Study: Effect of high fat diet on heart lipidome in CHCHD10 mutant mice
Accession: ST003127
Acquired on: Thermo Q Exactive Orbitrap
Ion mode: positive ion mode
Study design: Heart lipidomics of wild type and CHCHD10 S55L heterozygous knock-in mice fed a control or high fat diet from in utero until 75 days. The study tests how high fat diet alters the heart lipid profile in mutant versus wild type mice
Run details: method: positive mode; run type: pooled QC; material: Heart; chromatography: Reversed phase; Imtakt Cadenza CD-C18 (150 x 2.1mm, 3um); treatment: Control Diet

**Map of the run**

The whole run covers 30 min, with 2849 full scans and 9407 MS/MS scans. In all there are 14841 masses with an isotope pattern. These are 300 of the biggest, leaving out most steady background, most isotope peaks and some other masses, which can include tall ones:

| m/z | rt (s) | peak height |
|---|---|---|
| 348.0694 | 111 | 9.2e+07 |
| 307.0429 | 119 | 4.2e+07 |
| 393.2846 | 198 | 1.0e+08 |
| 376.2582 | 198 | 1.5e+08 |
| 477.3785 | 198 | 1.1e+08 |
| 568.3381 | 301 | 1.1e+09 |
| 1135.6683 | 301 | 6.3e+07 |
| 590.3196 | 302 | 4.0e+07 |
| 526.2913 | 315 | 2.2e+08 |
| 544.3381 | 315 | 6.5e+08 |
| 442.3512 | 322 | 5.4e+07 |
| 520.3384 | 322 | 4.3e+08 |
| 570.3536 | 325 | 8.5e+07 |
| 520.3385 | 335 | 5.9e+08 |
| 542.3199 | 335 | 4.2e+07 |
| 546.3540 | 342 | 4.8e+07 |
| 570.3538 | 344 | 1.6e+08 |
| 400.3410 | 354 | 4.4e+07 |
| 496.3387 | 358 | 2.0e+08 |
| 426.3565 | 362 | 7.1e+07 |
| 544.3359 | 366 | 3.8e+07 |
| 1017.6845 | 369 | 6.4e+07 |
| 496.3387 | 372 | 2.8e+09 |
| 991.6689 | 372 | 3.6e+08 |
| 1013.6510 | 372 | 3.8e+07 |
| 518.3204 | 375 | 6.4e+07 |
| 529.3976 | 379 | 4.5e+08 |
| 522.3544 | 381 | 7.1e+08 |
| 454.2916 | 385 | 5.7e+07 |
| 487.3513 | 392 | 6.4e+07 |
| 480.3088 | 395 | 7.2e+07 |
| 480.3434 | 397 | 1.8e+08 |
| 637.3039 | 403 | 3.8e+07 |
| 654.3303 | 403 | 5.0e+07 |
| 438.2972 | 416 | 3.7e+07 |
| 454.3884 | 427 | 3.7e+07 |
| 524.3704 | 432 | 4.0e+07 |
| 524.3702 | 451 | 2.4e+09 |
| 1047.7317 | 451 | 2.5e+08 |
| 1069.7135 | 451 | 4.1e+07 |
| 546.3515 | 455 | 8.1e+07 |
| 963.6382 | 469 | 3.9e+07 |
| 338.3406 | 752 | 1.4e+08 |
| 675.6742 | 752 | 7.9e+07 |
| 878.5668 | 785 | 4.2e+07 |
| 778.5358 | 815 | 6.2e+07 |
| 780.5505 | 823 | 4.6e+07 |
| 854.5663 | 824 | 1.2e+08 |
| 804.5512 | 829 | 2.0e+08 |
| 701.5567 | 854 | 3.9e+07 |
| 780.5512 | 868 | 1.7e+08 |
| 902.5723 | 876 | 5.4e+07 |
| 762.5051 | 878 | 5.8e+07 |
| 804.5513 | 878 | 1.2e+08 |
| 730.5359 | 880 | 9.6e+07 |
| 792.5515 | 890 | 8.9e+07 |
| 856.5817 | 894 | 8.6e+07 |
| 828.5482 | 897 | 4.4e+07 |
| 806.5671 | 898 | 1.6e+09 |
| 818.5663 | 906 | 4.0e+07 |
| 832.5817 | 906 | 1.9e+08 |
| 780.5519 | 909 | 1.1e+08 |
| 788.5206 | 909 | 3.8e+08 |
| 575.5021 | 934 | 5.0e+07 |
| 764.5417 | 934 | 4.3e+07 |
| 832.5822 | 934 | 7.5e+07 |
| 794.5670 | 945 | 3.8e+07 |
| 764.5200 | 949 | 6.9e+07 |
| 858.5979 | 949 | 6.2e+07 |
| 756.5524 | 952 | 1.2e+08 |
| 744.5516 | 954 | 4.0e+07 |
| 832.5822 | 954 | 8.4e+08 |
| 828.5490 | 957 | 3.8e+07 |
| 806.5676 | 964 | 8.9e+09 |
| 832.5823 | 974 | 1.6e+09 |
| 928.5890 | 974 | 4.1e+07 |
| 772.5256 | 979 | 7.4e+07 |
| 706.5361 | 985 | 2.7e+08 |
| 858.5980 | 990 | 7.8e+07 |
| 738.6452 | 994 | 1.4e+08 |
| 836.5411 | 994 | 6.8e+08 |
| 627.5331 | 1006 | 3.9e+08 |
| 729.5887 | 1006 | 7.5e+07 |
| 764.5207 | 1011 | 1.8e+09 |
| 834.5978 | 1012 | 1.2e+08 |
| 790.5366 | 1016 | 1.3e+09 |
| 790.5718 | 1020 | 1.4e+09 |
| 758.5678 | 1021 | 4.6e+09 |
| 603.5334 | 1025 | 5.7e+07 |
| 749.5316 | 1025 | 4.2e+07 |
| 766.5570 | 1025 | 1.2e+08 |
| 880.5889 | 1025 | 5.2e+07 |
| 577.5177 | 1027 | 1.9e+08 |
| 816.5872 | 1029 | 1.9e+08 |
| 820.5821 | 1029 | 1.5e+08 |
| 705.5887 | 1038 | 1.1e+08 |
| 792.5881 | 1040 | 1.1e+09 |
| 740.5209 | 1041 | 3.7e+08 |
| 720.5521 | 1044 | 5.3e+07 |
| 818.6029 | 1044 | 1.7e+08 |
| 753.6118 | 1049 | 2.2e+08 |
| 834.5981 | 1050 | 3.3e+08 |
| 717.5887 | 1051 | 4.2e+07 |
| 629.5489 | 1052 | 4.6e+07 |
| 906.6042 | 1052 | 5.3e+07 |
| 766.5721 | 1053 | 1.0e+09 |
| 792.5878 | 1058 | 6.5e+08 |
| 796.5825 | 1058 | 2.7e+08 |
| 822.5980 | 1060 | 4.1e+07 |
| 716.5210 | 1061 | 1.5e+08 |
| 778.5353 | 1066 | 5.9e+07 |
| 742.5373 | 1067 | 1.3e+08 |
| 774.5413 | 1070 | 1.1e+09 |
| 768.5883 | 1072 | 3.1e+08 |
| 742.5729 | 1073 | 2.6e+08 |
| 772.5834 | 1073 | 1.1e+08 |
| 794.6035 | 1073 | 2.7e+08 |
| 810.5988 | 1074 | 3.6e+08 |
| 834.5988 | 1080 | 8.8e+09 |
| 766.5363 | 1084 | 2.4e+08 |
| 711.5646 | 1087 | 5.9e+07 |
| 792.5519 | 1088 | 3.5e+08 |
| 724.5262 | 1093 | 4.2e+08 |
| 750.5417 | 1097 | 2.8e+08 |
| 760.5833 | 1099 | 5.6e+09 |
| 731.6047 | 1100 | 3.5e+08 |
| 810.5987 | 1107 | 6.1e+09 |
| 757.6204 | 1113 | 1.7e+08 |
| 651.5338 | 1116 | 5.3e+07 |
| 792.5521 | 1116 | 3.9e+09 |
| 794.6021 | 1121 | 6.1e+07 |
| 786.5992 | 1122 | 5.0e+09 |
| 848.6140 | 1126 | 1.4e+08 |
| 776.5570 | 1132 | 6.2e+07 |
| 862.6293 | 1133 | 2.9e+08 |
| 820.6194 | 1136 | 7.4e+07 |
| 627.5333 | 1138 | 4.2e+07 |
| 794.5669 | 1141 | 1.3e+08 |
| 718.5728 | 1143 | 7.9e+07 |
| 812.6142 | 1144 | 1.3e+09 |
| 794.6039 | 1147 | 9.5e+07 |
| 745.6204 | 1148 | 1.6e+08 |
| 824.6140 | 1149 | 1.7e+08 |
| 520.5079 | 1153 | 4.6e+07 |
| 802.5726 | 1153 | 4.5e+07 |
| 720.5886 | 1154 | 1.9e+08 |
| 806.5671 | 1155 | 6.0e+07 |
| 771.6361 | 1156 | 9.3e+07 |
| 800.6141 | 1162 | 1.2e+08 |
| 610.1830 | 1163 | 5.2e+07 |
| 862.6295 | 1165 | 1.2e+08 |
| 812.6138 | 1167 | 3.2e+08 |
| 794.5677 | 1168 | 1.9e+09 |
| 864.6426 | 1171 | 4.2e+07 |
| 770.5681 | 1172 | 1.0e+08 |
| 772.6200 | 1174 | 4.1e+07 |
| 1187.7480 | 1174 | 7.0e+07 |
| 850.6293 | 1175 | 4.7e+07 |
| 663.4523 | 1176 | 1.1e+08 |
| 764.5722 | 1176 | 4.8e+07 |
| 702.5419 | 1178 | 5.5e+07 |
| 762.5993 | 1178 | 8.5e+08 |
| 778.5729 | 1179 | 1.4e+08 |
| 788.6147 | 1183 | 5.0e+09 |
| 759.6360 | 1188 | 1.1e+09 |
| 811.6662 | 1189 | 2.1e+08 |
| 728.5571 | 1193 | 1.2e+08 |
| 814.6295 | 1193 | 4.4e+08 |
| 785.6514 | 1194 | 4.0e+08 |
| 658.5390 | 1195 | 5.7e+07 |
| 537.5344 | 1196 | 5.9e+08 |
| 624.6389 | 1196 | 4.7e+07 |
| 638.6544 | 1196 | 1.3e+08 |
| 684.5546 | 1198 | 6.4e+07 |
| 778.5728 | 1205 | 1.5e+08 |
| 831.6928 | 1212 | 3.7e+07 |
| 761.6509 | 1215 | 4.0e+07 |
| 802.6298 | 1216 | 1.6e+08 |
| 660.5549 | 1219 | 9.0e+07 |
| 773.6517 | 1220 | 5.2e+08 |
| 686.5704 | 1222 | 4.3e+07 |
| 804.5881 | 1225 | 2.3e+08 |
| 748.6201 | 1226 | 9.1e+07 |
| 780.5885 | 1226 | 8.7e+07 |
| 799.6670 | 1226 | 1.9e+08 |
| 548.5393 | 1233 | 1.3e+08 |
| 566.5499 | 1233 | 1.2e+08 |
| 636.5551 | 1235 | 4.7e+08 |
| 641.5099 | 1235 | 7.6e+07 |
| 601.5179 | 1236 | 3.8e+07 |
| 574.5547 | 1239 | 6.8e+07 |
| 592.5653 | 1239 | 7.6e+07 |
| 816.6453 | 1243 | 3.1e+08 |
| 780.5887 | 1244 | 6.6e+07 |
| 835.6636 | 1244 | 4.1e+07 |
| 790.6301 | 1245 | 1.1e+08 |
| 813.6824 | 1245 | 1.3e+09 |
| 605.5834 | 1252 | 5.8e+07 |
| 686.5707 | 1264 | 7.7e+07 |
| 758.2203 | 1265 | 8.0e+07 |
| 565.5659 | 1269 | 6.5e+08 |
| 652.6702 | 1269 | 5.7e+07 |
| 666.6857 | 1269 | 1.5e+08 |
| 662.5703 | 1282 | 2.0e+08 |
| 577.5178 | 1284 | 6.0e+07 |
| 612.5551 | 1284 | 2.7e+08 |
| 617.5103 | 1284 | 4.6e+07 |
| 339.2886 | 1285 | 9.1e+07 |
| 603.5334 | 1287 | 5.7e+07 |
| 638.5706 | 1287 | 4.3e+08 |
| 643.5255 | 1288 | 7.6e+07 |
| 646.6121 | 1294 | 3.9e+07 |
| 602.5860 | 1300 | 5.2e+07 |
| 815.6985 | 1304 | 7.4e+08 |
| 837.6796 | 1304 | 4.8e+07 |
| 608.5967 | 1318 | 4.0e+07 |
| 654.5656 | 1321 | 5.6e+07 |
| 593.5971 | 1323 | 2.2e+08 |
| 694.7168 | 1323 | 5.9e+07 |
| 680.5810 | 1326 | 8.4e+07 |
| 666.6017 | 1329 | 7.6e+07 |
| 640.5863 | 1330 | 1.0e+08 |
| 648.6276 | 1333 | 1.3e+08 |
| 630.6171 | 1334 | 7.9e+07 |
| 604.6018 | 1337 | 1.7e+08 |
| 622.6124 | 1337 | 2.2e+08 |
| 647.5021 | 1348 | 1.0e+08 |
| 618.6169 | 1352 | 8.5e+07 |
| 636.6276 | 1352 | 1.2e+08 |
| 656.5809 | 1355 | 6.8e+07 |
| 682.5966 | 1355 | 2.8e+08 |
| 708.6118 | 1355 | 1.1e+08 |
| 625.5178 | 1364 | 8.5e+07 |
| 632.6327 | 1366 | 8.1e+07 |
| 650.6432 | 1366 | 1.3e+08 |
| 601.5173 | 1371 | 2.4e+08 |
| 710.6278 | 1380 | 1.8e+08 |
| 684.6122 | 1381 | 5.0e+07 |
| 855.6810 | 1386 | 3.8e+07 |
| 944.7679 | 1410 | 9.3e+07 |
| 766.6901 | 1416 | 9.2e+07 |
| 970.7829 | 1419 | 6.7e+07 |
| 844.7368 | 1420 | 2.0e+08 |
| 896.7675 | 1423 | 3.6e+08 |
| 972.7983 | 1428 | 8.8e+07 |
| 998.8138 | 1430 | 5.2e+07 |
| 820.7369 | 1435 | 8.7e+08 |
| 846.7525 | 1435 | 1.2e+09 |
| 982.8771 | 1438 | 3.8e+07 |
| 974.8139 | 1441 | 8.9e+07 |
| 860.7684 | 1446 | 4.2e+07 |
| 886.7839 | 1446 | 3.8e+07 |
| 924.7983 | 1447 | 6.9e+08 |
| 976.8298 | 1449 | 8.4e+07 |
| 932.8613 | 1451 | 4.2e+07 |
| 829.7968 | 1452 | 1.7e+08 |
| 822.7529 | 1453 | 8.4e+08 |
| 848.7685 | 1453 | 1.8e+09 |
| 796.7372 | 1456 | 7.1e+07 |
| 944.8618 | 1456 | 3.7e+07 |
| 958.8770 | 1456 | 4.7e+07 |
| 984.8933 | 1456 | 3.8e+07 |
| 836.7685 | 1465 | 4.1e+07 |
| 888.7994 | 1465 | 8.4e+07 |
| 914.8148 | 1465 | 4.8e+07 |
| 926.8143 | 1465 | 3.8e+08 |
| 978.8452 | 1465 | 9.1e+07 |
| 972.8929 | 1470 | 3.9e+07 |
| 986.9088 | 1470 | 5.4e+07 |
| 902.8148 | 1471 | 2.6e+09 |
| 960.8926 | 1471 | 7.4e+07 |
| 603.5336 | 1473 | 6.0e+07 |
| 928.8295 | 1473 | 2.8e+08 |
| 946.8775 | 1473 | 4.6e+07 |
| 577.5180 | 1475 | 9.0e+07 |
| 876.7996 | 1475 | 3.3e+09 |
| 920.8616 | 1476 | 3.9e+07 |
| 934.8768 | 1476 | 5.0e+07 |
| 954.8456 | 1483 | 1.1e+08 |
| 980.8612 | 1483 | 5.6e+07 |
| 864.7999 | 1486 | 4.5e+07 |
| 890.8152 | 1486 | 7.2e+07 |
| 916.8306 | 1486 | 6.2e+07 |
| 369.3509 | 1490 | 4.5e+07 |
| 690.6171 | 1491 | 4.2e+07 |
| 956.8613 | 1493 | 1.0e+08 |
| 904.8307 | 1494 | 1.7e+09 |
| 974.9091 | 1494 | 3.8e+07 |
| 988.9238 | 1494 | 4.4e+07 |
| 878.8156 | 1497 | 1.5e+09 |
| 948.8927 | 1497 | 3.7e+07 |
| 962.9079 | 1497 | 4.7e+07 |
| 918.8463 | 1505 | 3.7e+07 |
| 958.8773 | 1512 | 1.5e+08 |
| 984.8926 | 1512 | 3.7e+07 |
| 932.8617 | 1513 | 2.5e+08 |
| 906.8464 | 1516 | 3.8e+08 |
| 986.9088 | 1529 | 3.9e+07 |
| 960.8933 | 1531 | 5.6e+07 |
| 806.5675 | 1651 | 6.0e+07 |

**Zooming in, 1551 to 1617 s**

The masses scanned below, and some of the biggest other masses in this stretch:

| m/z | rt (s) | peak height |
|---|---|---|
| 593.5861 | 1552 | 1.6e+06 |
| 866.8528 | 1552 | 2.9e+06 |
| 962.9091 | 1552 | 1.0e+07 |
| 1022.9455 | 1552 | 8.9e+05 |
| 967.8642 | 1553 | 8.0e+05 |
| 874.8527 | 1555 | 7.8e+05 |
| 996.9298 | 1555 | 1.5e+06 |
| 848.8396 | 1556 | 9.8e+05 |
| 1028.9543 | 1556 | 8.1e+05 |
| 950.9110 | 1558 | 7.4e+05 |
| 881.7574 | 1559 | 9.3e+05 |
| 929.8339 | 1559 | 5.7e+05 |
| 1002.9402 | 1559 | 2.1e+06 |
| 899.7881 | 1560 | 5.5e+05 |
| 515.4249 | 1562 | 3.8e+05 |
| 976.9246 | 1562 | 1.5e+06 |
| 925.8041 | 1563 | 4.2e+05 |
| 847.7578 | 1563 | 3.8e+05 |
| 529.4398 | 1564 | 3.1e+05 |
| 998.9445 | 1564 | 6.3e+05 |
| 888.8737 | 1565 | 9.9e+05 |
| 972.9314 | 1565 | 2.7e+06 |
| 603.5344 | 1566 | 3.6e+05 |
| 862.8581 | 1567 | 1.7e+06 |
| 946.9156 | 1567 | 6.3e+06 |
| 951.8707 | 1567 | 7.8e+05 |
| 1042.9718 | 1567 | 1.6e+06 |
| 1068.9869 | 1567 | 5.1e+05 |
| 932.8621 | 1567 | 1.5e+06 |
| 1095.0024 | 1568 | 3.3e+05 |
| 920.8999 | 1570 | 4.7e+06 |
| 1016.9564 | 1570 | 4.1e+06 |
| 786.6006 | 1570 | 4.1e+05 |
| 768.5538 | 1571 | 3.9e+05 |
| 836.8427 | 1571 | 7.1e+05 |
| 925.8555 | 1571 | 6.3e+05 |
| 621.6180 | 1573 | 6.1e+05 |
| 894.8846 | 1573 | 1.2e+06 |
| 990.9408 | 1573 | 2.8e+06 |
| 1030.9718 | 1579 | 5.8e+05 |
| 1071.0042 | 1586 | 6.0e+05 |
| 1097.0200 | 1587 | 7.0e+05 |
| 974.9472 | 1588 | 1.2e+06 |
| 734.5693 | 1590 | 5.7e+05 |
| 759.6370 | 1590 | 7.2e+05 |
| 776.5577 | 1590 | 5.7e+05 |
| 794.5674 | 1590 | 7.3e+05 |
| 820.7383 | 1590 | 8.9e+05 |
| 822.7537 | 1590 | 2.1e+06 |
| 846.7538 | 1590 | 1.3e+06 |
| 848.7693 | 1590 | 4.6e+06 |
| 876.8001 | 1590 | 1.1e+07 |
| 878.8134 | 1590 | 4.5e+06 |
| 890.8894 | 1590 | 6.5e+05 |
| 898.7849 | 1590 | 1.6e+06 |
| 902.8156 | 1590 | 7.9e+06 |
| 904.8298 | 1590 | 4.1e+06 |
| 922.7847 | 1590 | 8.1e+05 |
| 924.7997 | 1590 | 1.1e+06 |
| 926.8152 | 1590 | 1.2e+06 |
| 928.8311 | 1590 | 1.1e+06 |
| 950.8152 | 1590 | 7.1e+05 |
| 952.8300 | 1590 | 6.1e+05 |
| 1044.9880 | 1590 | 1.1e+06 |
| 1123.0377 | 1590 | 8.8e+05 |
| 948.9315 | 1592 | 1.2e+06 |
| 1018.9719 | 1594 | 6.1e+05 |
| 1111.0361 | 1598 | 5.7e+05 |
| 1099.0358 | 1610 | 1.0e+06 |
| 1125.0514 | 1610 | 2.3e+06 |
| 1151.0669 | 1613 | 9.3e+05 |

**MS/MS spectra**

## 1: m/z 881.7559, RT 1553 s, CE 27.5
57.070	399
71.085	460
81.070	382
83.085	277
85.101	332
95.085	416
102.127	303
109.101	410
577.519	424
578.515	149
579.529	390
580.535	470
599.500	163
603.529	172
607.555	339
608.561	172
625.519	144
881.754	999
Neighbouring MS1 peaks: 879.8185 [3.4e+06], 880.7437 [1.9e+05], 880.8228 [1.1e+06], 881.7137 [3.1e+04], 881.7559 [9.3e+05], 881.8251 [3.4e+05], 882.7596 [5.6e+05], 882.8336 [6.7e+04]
Ion formula probably C55H102NaO6+. Estimated probability 0.73. Class: Glycerolipids.
Fragment ions: m/z 57.070 C4H9+; m/z 71.085 C5H11+; m/z 81.070 C6H9+; m/z 83.085 C6H11+; m/z 85.101 C6H13+; m/z 95.085 C7H11+; m/z 109.101 C8H13+; m/z 577.519 C37H69O4+; m/z 579.529 C35H72NaO4+; m/z 881.754 C55H102NaO6+ (precursor)

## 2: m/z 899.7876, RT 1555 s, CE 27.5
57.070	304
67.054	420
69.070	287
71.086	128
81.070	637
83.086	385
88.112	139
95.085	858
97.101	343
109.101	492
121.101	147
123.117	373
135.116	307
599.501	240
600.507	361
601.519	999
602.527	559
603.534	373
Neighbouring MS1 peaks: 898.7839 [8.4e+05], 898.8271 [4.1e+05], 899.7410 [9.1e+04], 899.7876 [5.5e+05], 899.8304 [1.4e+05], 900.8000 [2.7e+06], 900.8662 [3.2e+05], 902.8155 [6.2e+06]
Ion formula probably C57H104NO6+.

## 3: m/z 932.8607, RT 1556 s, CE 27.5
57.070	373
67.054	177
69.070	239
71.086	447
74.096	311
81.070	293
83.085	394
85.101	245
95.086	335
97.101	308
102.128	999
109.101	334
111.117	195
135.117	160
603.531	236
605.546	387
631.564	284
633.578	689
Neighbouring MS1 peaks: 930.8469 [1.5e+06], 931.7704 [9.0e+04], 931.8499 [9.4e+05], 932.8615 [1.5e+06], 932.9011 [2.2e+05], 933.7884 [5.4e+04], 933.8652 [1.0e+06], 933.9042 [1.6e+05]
The ion is C59H114NO6+. Estimated probability 0.98. Class: Glycerolipids.
Fragment ions: m/z 57.070 C4H9+; m/z 67.054 C5H7+; m/z 69.070 C5H9+; m/z 71.086 C5H11+; m/z 81.070 C6H9+; m/z 83.085 C6H11+; m/z 85.101 C6H13+; m/z 95.086 C7H11+; m/z 97.101 C7H13+; m/z 109.101 C8H13+; m/z 111.117 C8H15+; m/z 135.117 C10H15+; m/z 631.564 C41H75O4+; m/z 633.578 C41H77O4+

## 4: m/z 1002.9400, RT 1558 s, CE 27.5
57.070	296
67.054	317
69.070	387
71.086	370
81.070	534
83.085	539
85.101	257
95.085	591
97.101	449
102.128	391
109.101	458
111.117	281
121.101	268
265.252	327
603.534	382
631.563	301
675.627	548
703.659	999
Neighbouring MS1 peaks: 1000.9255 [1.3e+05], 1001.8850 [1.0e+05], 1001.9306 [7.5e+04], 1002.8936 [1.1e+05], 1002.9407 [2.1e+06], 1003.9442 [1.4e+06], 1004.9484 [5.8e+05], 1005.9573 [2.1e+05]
The ion is C64H124NO6+. Estimated probability 0.99.
Fragment ions: m/z 57.070 C4H9+; m/z 67.054 C5H7+; m/z 69.070 C5H9+; m/z 71.086 C5H11+; m/z 81.070 C6H9+; m/z 83.085 C6H11+; m/z 85.101 C6H13+; m/z 95.085 C7H11+; m/z 97.101 C7H13+; m/z 109.101 C8H13+; m/z 111.117 C8H15+; m/z 121.101 C9H13+; m/z 265.252 C18H33O+; m/z 603.534 C39H71O4+; m/z 631.563 C41H75O4+; m/z 675.627 C44H83O4+; m/z 703.659 C46H87O4+

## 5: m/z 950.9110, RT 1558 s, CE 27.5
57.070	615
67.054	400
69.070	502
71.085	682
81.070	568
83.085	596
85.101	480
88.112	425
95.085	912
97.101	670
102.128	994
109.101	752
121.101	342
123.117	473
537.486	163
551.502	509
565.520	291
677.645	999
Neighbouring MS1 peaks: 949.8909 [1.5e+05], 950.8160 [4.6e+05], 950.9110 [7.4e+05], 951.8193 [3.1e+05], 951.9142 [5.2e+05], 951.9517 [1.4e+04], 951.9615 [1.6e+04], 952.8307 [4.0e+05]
The ion is C60H120NO6+. Estimated probability 0.98. Class: Glycerolipids.
Fragment ions: m/z 57.070 C4H9+; m/z 67.054 C5H7+; m/z 69.070 C5H9+; m/z 71.085 C5H11+; m/z 81.070 C6H9+; m/z 83.085 C6H11+; m/z 85.101 C6H13+; m/z 95.085 C7H11+; m/z 97.101 C7H13+; m/z 109.101 C8H13+; m/z 121.101 C9H13+; m/z 123.117 C9H15+; m/z 537.486 C34H65O4+; m/z 551.502 C35H67O4+; m/z 565.520 C36H69O4+; m/z 677.645 C44H85O4+

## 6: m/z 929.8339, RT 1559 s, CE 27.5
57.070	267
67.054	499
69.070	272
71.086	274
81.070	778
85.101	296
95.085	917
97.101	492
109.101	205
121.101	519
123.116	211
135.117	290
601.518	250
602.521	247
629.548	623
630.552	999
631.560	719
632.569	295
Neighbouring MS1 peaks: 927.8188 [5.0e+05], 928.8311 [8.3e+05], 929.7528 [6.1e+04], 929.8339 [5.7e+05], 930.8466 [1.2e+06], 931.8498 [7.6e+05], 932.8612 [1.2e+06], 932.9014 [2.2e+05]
The ion is C59H110NO6+. Estimated probability 0.98. Class: Glycerolipids. The selected precursor is its M+1 isotope peak.

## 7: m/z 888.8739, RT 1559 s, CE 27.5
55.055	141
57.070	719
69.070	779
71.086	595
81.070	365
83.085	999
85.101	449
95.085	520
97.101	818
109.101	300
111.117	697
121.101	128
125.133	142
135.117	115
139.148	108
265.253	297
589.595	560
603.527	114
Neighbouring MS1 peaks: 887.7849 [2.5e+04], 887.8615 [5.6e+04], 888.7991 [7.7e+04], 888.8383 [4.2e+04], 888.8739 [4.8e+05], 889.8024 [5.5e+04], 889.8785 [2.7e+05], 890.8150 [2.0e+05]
Small ions: 139.148 C10H19+, 135.117 C10H15+, 125.133 C9H17+, 121.101 C9H13+, 111.117 C8H15+, 109.101 C8H13+, 97.101 C7H13+, 95.085 C7H11+, 85.101 C6H13+, 83.085 C6H11+, 81.070 C6H9+, 71.086 C5H11+, 69.070 C5H9+, 57.070 C4H9+, 55.055 C4H7+.

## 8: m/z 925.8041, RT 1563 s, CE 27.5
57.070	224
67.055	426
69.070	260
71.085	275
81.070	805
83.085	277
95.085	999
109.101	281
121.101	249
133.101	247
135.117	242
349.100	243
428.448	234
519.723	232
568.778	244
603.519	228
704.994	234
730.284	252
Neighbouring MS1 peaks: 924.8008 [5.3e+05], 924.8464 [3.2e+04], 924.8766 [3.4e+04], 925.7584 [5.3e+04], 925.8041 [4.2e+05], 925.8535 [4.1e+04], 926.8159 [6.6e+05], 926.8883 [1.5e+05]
The ion is C59H106NO6+. Estimated probability 0.96. Class: Glycerolipids. The selected precursor is its M+1 isotope peak.

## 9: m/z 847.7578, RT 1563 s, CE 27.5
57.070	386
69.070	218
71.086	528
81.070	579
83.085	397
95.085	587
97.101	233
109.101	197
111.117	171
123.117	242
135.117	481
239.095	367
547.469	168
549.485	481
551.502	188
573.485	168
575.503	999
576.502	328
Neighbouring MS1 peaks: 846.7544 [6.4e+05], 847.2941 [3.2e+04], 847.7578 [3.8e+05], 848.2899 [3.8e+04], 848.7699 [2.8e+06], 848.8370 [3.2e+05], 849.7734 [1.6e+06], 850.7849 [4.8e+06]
Ion formula probably C53H100NO6+.

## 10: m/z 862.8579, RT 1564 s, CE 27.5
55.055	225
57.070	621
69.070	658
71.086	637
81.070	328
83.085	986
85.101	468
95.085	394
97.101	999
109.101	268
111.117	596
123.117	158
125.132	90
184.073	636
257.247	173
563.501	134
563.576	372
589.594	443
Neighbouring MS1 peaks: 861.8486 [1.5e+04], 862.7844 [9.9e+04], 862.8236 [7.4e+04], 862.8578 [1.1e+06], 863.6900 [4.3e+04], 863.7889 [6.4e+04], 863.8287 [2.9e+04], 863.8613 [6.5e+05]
Small ions: 125.132 C9H17+, 123.117 C9H15+, 111.117 C8H15+, 109.101 C8H13+, 97.101 C7H13+, 95.085 C7H11+, 85.101 C6H13+, 83.085 C6H11+, 81.070 C6H9+, 71.086 C5H11+, 69.070 C5H9+, 57.070 C4H9+, 55.055 C4H7+.

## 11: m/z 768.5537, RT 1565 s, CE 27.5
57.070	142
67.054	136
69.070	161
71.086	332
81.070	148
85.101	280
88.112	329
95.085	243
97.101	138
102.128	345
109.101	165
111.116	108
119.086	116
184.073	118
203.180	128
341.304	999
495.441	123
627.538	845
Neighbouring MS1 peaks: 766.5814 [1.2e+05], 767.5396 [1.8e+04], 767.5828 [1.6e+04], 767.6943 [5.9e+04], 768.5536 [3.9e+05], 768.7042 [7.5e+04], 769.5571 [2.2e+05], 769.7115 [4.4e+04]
Ion formula probably C43H79NO8P+. Estimated probability 0.87. Class: Glycerophospholipids.
Fragment ions: m/z 57.070 C4H9+; m/z 67.054 C5H7+; m/z 69.070 C5H9+; m/z 71.086 C5H11+; m/z 81.070 C6H9+; m/z 85.101 C6H13+; m/z 88.112 C5H14N+; m/z 95.085 C7H11+; m/z 97.101 C7H13+; m/z 102.128 C6H16N+; m/z 109.101 C8H13+; m/z 111.116 C8H15+; m/z 119.086 C9H11+; m/z 203.180 C15H23+; m/z 341.304 C21H41O3+; m/z 495.441 C31H59O4+

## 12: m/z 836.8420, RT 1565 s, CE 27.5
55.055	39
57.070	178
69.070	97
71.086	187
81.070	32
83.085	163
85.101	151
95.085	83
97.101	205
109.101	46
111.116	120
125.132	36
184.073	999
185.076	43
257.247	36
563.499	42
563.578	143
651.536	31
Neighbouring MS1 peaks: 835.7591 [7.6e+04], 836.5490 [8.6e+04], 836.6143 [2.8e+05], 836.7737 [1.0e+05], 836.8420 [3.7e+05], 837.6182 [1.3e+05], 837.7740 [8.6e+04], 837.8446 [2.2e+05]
Small ions: 111.116 C8H15+, 97.101 C7H13+, 95.085 C7H11+, 85.101 C6H13+, 83.085 C6H11+, 71.086 C5H11+, 69.070 C5H9+, 57.070 C4H9+. The spectrum may be mixed.

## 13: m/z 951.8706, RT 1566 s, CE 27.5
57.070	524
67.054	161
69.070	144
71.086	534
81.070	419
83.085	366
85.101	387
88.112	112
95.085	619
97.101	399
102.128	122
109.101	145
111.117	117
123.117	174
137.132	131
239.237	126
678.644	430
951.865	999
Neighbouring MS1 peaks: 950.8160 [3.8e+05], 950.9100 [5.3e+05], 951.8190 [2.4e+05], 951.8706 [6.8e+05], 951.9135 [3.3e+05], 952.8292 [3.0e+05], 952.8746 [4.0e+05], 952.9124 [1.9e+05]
Small ions: 137.132 C10H17+, 123.117 C9H15+, 111.117 C8H15+, 109.101 C8H13+, 102.128 C6H16N+, 97.101 C7H13+, 95.085 C7H11+, 88.112 C5H14N+, 85.101 C6H13+, 83.085 C6H11+, 81.070 C6H9+, 71.086 C5H11+, 69.070 C5H9+, 67.054 C5H7+, 57.070 C4H9+.

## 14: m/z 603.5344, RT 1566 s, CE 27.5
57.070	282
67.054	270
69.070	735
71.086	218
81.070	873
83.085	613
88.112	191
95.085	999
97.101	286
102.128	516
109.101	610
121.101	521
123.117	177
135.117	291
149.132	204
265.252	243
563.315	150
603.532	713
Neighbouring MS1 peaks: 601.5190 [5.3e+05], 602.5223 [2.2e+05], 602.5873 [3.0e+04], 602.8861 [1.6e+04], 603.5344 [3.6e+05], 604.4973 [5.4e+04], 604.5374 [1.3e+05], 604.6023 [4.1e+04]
C39H71O4+; most likely C39H72O5 as [M+H-H2O]+. No structure assigned. Estimated probability 0.95. Class: Glycerolipids.
Fragment ions: m/z 57.070 C4H9+; m/z 67.054 C5H7+; m/z 69.070 C5H9+; m/z 71.086 C5H11+; m/z 81.070 C6H9+; m/z 83.085 C6H11+; m/z 95.085 C7H11+; m/z 97.101 C7H13+; m/z 109.101 C8H13+; m/z 121.101 C9H13+; m/z 123.117 C9H15+; m/z 135.117 C10H15+; m/z 149.132 C11H17+; m/z 265.252 C18H33O+; m/z 603.532 C39H71O4+ (precursor)

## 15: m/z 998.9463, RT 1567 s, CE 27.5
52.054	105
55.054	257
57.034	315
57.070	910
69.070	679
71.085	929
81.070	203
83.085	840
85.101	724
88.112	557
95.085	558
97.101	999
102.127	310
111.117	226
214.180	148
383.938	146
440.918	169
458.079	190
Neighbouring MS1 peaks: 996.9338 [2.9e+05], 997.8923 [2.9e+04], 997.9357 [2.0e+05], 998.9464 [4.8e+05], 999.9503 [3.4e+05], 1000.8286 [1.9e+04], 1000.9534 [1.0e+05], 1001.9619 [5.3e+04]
Ion formula probably C65H124NO5+. This ion alone may not settle the call. Estimated probability 0.73.
Fragment ions: m/z 55.054 C4H7+; m/z 57.034 C3H5O+; m/z 57.070 C4H9+; m/z 69.070 C5H9+; m/z 71.085 C5H11+; m/z 81.070 C6H9+; m/z 83.085 C6H11+; m/z 85.101 C6H13+; m/z 88.112 C5H14N+; m/z 95.085 C7H11+; m/z 97.101 C7H13+; m/z 102.127 C6H16N+; m/z 111.117 C8H15+; m/z 214.180 C12H24NO2+

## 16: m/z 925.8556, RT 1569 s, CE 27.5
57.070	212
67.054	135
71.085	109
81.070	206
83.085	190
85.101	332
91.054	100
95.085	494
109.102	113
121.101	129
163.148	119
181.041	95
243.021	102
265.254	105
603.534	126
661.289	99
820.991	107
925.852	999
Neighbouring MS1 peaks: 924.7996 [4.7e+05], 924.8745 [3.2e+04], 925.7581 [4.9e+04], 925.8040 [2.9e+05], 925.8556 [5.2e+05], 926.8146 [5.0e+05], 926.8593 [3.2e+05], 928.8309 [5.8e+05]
Small ions: 163.148 C12H19+, 121.101 C9H13+, 109.102 C8H13+, 95.085 C7H11+, 91.054 C7H7+, 85.101 C6H13+, 83.085 C6H11+, 81.070 C6H9+, 71.085 C5H11+, 67.054 C5H7+, 57.070 C4H9+. Commonly read as 91.054 (benzyl or tropylium), though other structures fit.

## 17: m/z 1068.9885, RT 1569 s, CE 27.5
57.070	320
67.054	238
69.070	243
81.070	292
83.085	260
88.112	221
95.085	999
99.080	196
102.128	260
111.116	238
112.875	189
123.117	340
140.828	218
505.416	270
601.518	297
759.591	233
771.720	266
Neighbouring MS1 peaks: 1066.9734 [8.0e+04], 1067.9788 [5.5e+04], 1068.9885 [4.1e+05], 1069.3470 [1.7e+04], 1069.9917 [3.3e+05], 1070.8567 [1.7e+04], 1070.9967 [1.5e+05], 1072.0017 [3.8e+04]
The ion is C69H130NO6+. Estimated probability 0.97. Class: Glycerolipids. A better scan would help confirm this.
Fragment ions: m/z 57.070 C4H9+; m/z 67.054 C5H7+; m/z 69.070 C5H9+; m/z 81.070 C6H9+; m/z 83.085 C6H11+; m/z 95.085 C7H11+; m/z 99.080 C6H11O+; m/z 111.116 C8H15+; m/z 123.117 C9H15+; m/z 601.518 C39H69O4+; m/z 771.720 C51H95O4+

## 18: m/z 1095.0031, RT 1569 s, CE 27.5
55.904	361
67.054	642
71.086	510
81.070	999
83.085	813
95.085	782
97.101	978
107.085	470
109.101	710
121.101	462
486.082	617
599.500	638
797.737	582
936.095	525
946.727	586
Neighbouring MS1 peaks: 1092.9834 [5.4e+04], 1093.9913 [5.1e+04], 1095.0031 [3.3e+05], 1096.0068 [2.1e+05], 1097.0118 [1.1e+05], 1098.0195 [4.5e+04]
C71H132NO6+; most likely C71H128O6 as [M+NH4]+. No structure assigned. Estimated probability 1.00.
Fragment ions: m/z 67.054 C5H7+; m/z 71.086 C5H11+; m/z 81.070 C6H9+; m/z 83.085 C6H11+; m/z 95.085 C7H11+; m/z 97.101 C7H13+; m/z 107.085 C8H11+; m/z 109.101 C8H13+; m/z 121.101 C9H13+; m/z 797.737 C53H97O4+

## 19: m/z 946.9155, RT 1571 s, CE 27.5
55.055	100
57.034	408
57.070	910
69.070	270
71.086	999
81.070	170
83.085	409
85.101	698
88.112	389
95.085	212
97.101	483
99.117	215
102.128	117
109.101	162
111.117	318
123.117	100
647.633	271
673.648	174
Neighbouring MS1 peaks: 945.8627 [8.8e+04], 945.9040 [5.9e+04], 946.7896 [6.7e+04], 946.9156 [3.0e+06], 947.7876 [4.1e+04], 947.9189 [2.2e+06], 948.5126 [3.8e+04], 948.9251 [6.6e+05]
Ion formula probably C61H120NO5+. This ion alone may not settle the call. Estimated probability 0.89.
Fragment ions: m/z 55.055 C4H7+; m/z 57.034 C3H5O+; m/z 57.070 C4H9+; m/z 69.070 C5H9+; m/z 71.086 C5H11+; m/z 81.070 C6H9+; m/z 83.085 C6H11+; m/z 85.101 C6H13+; m/z 88.112 C5H14N+; m/z 95.085 C7H11+; m/z 97.101 C7H13+; m/z 99.117 C7H15+; m/z 102.128 C6H16N+; m/z 109.101 C8H13+; m/z 111.117 C8H15+; m/z 123.117 C9H15+; m/z 647.633 C43H83O3+; m/z 673.648 C45H85O3+

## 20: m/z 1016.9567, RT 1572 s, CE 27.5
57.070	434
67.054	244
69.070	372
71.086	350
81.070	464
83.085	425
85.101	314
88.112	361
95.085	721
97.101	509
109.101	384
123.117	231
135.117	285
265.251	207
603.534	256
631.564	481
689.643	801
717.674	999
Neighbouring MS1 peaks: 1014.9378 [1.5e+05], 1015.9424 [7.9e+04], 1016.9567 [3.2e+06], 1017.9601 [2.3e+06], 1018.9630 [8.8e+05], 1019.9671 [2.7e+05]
The ion is C65H126NO6+. Estimated probability 0.99. Class: Glycerolipids.
Fragment ions: m/z 57.070 C4H9+; m/z 67.054 C5H7+; m/z 69.070 C5H9+; m/z 71.086 C5H11+; m/z 81.070 C6H9+; m/z 83.085 C6H11+; m/z 85.101 C6H13+; m/z 95.085 C7H11+; m/z 97.101 C7H13+; m/z 109.101 C8H13+; m/z 123.117 C9H15+; m/z 135.117 C10H15+; m/z 265.251 C18H33O+; m/z 603.534 C39H71O4+; m/z 631.564 C41H75O4+; m/z 689.643 C45H85O4+; m/z 717.674 C47H89O4+

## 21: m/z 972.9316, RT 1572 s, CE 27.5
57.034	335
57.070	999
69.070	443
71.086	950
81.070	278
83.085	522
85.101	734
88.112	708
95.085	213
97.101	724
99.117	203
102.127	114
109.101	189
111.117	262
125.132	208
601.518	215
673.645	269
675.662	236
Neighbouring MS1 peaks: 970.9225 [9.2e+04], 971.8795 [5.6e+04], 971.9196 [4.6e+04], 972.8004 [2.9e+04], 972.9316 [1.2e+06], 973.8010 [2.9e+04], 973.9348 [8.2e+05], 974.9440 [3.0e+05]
Ion formula probably C63H122NO5+. This ion alone may not settle the call. Estimated probability 0.84.
Fragment ions: m/z 57.034 C3H5O+; m/z 57.070 C4H9+; m/z 69.070 C5H9+; m/z 71.086 C5H11+; m/z 81.070 C6H9+; m/z 83.085 C6H11+; m/z 85.101 C6H13+; m/z 88.112 C5H14N+; m/z 95.085 C7H11+; m/z 97.101 C7H13+; m/z 99.117 C7H15+; m/z 102.127 C6H16N+; m/z 109.101 C8H13+; m/z 111.117 C8H15+; m/z 125.132 C9H17+; m/z 675.662 C45H87O3+

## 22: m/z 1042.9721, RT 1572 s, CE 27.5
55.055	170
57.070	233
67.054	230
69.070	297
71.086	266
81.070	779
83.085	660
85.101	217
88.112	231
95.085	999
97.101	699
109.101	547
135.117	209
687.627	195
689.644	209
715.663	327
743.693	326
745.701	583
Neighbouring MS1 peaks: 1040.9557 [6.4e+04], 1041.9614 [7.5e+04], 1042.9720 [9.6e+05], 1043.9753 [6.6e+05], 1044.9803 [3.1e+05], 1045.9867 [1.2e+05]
The ion is C67H128NO6+. Estimated probability 0.98. Class: Glycerolipids.
Fragment ions: m/z 55.055 C4H7+; m/z 57.070 C4H9+; m/z 67.054 C5H7+; m/z 69.070 C5H9+; m/z 71.086 C5H11+; m/z 81.070 C6H9+; m/z 83.085 C6H11+; m/z 85.101 C6H13+; m/z 95.085 C7H11+; m/z 97.101 C7H13+; m/z 109.101 C8H13+; m/z 135.117 C10H15+; m/z 687.627 C45H83O4+; m/z 689.644 C45H85O4+; m/z 743.693 C49H91O4+

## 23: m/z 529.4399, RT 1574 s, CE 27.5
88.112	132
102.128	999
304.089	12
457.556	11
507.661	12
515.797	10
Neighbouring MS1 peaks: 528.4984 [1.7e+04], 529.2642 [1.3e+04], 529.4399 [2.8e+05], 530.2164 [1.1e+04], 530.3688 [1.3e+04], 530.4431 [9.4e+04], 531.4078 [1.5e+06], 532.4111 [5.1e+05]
Candidate ion formulas, none certain: C30H61N2O3S+ 0.18. Small ions: 102.128 C6H16N+, 88.112 C5H14N+.

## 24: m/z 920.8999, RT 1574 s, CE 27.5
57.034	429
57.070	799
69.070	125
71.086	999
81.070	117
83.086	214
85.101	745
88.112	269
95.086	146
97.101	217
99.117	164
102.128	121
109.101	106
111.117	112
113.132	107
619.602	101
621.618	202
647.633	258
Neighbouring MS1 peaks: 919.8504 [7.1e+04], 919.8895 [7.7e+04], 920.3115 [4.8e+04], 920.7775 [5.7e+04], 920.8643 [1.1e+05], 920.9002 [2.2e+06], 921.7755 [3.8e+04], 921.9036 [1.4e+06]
Small ions: 113.132 C8H17+, 111.117 C8H15+, 109.101 C8H13+, 102.128 C6H16N+, 99.117 C7H15+, 97.101 C7H13+, 95.086 C7H11+, 88.112 C5H14N+, 85.101 C6H13+, 83.086 C6H11+, 81.070 C6H9+, 71.086 C5H11+, 69.070 C5H9+, 57.070 C4H9+, 57.034 C3H5O+.

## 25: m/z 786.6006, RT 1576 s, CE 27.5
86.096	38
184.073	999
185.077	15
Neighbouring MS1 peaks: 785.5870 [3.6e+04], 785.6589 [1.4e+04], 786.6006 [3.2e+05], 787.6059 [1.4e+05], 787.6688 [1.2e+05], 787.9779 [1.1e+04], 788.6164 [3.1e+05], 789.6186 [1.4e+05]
The ion is C44H85NO8P+. Estimated probability 1.00.

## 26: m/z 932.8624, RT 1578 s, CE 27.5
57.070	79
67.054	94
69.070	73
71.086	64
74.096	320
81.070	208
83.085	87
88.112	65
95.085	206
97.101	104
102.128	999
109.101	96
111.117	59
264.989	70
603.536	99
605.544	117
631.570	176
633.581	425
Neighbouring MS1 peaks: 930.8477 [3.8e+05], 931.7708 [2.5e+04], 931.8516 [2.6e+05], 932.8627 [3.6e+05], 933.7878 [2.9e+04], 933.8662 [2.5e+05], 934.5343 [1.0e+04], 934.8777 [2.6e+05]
The ion is C59H114NO6+. Estimated probability 1.00. Class: Glycerolipids.
Fragment ions: m/z 57.070 C4H9+; m/z 67.054 C5H7+; m/z 69.070 C5H9+; m/z 71.086 C5H11+; m/z 81.070 C6H9+; m/z 83.085 C6H11+; m/z 95.085 C7H11+; m/z 97.101 C7H13+; m/z 109.101 C8H13+; m/z 111.117 C8H15+; m/z 603.536 C39H71O4+; m/z 633.581 C41H77O4+

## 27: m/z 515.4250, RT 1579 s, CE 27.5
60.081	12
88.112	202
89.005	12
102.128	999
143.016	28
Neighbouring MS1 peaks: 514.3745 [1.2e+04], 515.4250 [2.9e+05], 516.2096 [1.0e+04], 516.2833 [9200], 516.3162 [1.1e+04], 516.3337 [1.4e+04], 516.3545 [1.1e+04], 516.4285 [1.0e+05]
Candidate ion formulas, none certain: C29H59N2O3S+ 0.14. Small ions: 102.128 C6H16N+, 88.112 C5H14N+.

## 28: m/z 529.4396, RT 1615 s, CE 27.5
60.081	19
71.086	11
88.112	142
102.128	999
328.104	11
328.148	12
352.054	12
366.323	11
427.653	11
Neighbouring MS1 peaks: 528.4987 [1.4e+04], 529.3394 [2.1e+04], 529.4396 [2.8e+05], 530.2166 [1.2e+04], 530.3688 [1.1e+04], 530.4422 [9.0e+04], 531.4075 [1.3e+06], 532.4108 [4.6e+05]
Small ions: 102.128 C6H16N+, 88.112 C5H14N+.

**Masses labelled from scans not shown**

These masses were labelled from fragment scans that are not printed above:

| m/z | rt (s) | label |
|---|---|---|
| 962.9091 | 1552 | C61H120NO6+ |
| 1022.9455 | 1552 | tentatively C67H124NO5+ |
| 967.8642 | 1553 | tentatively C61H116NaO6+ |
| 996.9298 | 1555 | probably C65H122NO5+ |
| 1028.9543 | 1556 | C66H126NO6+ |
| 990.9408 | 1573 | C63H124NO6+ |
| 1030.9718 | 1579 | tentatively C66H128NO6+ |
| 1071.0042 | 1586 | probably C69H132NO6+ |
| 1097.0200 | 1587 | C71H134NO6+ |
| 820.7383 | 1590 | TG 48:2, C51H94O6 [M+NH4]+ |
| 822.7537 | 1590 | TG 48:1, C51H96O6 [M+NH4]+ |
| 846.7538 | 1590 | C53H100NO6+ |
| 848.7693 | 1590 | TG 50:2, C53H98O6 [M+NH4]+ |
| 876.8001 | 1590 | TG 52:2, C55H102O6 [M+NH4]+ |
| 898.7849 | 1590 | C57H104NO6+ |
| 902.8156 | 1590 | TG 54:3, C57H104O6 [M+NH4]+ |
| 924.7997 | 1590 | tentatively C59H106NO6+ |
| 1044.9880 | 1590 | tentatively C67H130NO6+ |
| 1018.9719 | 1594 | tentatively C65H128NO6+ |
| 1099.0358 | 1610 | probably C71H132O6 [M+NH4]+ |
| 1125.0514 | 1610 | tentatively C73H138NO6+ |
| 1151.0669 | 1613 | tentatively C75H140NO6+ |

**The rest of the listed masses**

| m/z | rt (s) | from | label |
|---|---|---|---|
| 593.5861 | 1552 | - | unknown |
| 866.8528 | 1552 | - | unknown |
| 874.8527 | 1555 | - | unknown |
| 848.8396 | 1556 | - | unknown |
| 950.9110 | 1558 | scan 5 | C60H120NO6+ |
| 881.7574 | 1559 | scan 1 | tentatively C55H102NaO6+ |
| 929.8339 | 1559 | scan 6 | perhaps an isotope peak of C59H110NO6+ |
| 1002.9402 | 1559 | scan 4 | C64H124NO6+ |
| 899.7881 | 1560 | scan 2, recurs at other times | perhaps an isotope peak of C57H104NO6+ (perhaps background, or a peak's tail) |
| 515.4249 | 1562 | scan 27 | unknown |
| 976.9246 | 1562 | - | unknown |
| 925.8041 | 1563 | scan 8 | perhaps an isotope peak of C59H106NO6+ |
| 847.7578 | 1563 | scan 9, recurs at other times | perhaps an isotope peak of C53H100NO6+ (perhaps background, or a peak's tail) |
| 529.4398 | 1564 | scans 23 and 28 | unknown |
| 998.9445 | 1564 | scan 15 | tentatively C65H124NO5+ |
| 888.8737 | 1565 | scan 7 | unknown |
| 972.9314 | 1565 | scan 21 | tentatively C63H122NO5+ |
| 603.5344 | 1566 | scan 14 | probably C39H72O5 [M+H-H2O]+ |
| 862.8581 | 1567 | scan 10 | unknown |
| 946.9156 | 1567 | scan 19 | tentatively C61H120NO5+ |
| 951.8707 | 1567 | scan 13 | unknown |
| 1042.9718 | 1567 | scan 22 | C67H128NO6+ |
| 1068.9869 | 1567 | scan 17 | probably C69H130NO6+ |
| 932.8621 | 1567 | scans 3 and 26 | C59H114NO6+ |
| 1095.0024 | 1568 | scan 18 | probably C71H128O6 [M+NH4]+ |
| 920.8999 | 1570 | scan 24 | unknown |
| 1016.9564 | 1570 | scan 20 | C65H126NO6+ |
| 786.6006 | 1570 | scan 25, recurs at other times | C44H85NO8P+ (perhaps background, or a peak's tail) |
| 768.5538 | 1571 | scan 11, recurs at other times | tentatively C43H79NO8P+ (perhaps background, or a peak's tail) |
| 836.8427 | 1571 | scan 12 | unknown |
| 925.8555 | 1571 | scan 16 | unknown |
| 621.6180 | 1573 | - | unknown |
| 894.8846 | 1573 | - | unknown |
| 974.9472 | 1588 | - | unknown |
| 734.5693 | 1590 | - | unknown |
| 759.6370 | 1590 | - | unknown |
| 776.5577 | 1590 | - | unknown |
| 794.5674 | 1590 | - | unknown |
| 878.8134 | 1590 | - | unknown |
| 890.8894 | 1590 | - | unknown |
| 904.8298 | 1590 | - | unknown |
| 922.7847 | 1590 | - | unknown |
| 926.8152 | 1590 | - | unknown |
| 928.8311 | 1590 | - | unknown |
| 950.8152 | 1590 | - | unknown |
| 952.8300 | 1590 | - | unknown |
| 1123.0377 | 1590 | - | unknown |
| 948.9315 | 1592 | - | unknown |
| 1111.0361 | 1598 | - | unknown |